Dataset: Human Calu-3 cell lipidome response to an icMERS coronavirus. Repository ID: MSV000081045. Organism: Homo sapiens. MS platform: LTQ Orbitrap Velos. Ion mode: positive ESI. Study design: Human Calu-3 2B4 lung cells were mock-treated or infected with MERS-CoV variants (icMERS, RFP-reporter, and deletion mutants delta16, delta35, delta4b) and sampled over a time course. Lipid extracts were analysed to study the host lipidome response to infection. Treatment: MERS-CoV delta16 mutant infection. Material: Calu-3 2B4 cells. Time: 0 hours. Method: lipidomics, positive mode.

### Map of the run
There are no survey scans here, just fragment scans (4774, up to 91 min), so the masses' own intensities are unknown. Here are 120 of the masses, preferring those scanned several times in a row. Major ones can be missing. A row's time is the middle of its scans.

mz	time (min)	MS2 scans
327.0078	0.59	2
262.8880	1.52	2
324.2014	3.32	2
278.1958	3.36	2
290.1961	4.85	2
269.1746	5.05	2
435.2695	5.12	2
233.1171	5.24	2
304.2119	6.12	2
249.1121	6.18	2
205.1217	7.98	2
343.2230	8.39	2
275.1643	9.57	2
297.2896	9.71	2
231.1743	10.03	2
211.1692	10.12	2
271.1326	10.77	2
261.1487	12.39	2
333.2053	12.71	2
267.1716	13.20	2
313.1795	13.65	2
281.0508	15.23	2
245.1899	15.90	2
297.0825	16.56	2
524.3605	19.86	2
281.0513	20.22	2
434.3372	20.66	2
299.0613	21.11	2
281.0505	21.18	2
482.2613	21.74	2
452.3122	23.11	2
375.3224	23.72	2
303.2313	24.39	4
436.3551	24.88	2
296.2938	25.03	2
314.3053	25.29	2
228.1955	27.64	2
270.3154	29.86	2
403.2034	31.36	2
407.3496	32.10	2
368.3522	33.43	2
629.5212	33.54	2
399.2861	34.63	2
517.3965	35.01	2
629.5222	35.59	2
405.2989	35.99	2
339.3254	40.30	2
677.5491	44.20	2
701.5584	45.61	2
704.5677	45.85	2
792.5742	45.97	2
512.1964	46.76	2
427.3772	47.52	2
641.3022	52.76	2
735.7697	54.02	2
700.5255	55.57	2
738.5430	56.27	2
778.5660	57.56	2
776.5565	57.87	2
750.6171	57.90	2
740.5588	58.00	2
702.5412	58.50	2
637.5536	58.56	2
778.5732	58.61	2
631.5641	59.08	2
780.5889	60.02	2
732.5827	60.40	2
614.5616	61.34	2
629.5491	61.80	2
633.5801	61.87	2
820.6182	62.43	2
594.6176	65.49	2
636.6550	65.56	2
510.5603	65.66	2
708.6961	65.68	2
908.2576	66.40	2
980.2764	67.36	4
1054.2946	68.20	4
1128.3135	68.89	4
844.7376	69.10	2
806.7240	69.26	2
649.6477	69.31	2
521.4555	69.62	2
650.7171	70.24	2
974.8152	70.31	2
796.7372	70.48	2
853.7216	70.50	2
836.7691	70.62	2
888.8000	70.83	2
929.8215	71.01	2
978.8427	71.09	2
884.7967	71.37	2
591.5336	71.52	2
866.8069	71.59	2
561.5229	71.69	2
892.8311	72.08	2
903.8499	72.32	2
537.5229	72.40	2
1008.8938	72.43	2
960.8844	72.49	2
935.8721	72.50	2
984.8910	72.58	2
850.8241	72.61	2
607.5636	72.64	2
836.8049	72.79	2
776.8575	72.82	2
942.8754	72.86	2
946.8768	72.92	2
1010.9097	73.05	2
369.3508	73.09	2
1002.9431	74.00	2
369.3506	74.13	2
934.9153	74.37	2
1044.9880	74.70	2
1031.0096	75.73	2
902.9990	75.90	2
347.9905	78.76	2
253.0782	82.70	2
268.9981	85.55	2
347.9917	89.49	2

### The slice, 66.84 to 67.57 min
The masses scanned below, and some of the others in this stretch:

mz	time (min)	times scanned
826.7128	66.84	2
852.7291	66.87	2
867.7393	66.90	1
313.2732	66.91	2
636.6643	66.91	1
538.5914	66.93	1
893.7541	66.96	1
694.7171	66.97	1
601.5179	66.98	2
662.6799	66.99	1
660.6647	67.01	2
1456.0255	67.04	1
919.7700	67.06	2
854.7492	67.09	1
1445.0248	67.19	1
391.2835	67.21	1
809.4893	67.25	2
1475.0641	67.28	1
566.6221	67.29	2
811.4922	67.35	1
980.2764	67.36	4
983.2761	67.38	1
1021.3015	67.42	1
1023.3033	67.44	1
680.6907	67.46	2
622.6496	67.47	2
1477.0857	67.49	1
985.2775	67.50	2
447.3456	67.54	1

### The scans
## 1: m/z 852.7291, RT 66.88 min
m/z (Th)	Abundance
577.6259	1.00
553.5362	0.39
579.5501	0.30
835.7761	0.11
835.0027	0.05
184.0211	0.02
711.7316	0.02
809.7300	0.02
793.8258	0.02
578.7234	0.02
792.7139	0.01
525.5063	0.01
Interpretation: Best ion formula, uncertain: C51H98NO8+.
Annotated peaks:
m/z 577.6259 C40H81O+

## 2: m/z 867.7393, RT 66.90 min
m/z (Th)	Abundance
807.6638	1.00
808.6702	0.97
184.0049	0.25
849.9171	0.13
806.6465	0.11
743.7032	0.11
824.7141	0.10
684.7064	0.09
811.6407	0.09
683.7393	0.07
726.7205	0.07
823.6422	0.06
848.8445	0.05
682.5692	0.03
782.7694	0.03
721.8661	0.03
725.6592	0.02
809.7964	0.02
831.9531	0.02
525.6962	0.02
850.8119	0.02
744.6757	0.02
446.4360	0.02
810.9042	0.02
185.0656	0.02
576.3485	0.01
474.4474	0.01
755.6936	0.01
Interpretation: Best ion formula, uncertain: C51H99N2O8+. This ion alone may not settle the call.

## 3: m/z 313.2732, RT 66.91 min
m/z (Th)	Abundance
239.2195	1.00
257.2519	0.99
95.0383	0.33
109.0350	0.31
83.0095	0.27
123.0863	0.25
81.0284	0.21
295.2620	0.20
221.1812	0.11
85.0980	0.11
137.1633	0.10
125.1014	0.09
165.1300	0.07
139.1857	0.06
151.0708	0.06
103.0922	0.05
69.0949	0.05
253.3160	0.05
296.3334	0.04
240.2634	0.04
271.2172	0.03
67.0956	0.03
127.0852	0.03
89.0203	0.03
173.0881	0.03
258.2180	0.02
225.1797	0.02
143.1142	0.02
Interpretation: Best ion formula, uncertain: C19H37O3+. Some main peaks are unassigned, so the spectrum may be mixed.

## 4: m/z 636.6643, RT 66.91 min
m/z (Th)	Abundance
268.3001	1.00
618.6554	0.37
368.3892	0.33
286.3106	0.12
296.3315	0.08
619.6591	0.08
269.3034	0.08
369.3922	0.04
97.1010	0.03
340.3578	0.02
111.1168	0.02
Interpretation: [M+H]+ of C42H85NO2; a weak lead is N-[(2S,3R)-3-hydroxyoctadecan-2-yl]tetracosanamide, CCCCCCCCCCCCCCCCCCCCCCCC(=O)NC(C)C(O)CCCCCCCCCCCCCCC or something close to it. (p = 0.51).
Annotated peaks:
m/z 268.3001 C18H38N+
m/z 286.3106 C18H40NO+
m/z 296.3315 C20H42N+
m/z 368.3892 C24H50NO+
m/z 618.6554 C42H84NO+

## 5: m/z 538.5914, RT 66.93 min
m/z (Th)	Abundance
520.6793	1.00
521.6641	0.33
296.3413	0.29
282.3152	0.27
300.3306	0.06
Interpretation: Best ion formula, uncertain: C36H76NO+.

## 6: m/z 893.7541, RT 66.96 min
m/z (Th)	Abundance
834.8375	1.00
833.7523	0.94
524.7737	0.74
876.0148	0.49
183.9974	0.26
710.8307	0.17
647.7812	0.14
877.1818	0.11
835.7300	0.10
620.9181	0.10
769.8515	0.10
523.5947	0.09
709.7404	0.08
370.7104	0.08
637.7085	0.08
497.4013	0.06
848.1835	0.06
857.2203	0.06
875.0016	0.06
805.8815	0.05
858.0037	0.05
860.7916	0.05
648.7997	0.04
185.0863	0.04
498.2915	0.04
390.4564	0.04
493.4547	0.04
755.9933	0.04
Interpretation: Best ion formula, uncertain: C53H101N2O8+. This ion alone may not settle the call. Some main peaks are unassigned, so the spectrum may be mixed.

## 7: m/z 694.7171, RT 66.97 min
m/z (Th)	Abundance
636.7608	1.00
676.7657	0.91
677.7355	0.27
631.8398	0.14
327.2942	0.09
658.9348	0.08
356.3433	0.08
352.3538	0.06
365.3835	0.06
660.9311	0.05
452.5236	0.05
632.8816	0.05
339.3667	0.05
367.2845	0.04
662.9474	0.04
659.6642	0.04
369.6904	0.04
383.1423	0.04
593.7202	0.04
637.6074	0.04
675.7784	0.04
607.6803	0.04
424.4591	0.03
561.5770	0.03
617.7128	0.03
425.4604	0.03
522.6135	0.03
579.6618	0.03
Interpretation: Reads as inorganic or metal-containing ion. (p = 0.65)

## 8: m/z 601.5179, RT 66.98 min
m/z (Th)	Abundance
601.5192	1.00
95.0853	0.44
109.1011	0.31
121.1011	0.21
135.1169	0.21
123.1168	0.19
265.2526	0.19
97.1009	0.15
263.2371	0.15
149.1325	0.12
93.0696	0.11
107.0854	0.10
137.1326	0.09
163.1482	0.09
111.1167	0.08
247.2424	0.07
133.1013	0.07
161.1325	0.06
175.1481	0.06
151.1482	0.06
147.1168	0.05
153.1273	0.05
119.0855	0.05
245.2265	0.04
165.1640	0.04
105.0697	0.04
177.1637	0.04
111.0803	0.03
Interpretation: Ion C39H69O4+, likely [M+H-H2O]+ of C39H70O5; structure open. (p = 0.84).
Annotated peaks:
m/z 93.0696 C7H9+
m/z 95.0853 C7H11+
m/z 97.1009 C7H13+
m/z 105.0697 C8H9+
m/z 107.0854 C8H11+
m/z 109.1011 C8H13+
m/z 111.0803 C7H11O+
m/z 111.1167 C8H15+
m/z 119.0855 C9H11+
m/z 121.1011 C9H13+
m/z 123.1168 C9H15+
m/z 133.1013 C10H13+
m/z 135.1169 C10H15+
m/z 137.1326 C10H17+
m/z 147.1168 C11H15+
m/z 149.1325 C11H17+
m/z 151.1482 C11H19+
m/z 153.1273 C10H17O+
m/z 161.1325 C12H17+
m/z 163.1482 C12H19+
m/z 165.1640 C12H21+
m/z 175.1481 C13H19+
m/z 177.1637 C13H21+
m/z 245.2265 C18H29+
m/z 247.2424 C18H31+
m/z 263.2371 C18H31O+
m/z 265.2526 C18H33O+
m/z 601.5192 precursor

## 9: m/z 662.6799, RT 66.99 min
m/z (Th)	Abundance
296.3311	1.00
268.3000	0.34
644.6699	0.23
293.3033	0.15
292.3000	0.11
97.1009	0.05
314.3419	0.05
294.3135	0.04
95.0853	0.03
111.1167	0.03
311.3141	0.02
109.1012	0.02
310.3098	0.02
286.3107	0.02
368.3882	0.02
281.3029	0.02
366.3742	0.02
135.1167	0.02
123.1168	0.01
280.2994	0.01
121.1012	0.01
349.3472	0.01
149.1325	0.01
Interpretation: The ion is C44H88NO2+. (p = 0.98).
Annotated peaks:
m/z 97.1009 C7H13+
m/z 268.3000 C18H38N+
m/z 292.3000 C20H38N+
m/z 296.3311 C20H42N+
m/z 314.3419 C20H44NO+
m/z 644.6699 C44H86NO+

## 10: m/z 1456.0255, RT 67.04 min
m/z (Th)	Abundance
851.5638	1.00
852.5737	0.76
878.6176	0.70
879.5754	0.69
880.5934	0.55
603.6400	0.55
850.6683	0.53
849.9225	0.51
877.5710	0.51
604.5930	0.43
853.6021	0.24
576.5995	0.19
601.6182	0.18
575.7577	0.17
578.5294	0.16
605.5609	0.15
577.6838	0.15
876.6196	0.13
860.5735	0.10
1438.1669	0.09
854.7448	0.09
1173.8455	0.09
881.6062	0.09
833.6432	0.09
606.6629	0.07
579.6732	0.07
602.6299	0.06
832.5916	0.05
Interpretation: Best ion formula, uncertain: C81H149O17P2+. This ion alone may not settle the call. Some main peaks are unassigned, so the spectrum may be mixed.

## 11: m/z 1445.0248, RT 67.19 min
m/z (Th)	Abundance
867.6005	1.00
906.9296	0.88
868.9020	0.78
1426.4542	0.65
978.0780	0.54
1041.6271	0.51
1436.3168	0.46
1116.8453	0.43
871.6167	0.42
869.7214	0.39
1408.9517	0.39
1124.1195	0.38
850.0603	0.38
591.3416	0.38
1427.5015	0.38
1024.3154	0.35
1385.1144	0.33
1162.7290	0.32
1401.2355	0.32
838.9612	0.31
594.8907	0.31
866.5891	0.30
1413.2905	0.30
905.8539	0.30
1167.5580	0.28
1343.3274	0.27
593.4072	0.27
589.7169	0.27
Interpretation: Best ion formula, uncertain: C77H149NNaO17P2+. This ion alone may not settle the call. Some main peaks are unassigned, so the spectrum may be mixed.

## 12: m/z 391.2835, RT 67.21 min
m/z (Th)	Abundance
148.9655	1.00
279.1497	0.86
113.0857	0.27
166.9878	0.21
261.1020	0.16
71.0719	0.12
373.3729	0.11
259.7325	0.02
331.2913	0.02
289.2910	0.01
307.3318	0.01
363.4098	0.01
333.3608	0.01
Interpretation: Best ion formula, uncertain: C24H39O4+. This scan alone may not settle the call. Some main peaks are unassigned, so the spectrum may be mixed.

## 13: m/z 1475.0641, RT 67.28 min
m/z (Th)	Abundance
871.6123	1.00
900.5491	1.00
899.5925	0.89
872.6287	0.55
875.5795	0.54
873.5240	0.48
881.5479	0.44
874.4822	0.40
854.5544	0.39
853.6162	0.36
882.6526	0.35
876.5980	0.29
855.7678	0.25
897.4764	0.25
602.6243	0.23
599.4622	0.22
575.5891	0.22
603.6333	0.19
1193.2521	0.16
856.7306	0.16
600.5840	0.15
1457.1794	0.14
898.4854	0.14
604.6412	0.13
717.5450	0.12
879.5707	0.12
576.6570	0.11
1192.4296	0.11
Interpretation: Best ion formula, uncertain: C81H152NO17P2+. The selected precursor is its M+2 isotope peak.

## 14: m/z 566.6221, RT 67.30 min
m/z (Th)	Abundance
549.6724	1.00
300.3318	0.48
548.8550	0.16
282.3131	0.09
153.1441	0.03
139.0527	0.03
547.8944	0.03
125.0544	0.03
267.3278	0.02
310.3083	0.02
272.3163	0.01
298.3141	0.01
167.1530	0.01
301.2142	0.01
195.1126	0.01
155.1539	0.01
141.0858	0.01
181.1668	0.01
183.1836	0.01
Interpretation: Best ion formula, uncertain: C38H80NO+. This scan alone may not settle the call. Some main peaks are unassigned, so the spectrum may be mixed.

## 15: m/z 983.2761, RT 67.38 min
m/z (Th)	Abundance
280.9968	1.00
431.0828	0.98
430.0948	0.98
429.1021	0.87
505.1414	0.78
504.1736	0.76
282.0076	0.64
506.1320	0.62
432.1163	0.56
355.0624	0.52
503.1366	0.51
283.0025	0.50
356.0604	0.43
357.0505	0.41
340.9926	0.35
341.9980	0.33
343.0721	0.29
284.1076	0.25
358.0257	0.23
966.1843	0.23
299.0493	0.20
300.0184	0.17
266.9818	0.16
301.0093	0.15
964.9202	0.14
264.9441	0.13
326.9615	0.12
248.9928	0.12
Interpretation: Reads as siloxane background ion. This scan alone may not settle the call. (p = 0.93)

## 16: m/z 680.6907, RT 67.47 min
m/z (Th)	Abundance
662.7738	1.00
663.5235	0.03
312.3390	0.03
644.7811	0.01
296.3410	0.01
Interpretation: The ion is C44H90NO3+. This scan alone may not settle the call. Some main peaks are unassigned, so the spectrum may be mixed.

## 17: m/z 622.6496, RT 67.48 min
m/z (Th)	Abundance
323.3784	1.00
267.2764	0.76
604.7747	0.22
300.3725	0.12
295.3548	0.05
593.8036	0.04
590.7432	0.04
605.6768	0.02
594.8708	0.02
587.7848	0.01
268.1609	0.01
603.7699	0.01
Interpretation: Best ion formula, uncertain: C41H84NO2+. This scan alone may not settle the call. Some main peaks are unassigned, so the spectrum may be mixed.

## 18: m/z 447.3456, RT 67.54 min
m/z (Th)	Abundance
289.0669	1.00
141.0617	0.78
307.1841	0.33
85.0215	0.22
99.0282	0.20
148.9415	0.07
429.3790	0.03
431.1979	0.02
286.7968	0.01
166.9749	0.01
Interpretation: Best ion formula, uncertain: C28H47O4+. This scan alone may not settle the call. Some main peaks are unassigned, so the spectrum may be mixed.

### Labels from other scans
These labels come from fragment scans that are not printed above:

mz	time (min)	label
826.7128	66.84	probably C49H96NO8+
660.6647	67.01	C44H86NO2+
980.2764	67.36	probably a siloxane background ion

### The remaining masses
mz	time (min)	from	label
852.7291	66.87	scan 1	tentatively C51H98NO8+
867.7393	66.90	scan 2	tentatively C51H99N2O8+
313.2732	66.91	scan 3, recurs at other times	tentatively C19H37O3+ (the spectrum may be mixed) (perhaps background, or a peak's tail)
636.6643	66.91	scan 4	tentatively N-[(2S,3R)-3-hydroxyoctadecan-2-yl]tetracosanamide or an isomer, C42H85NO2 [M+H]+
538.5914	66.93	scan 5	tentatively C36H76NO+
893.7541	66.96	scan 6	tentatively C53H101N2O8+ (the spectrum may be mixed)
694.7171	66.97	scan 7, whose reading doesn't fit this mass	unknown
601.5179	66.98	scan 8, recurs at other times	probably C39H70O5 [M+H-H2O]+ (perhaps background, or a peak's tail)
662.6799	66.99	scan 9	C44H88NO2+
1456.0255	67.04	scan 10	tentatively C81H149O17P2+ (the spectrum may be mixed)
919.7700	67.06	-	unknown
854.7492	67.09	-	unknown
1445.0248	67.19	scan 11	tentatively C77H149NNaO17P2+ (the spectrum may be mixed)
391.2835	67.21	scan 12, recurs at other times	tentatively C24H39O4+ (the spectrum may be mixed) (perhaps background, or a peak's tail)
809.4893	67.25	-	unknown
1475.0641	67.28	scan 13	perhaps an isotope peak of C81H152NO17P2+
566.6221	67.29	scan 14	tentatively C38H80NO+ (the spectrum may be mixed)
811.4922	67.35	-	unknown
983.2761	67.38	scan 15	probably a siloxane background ion
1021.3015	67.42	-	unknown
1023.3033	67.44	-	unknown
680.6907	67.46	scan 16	probably C44H90NO3+ (the spectrum may be mixed)
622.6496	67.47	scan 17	tentatively C41H84NO2+ (the spectrum may be mixed)
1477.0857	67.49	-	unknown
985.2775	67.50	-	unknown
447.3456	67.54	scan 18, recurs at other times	tentatively C28H47O4+ (the spectrum may be mixed) (perhaps background, or a peak's tail)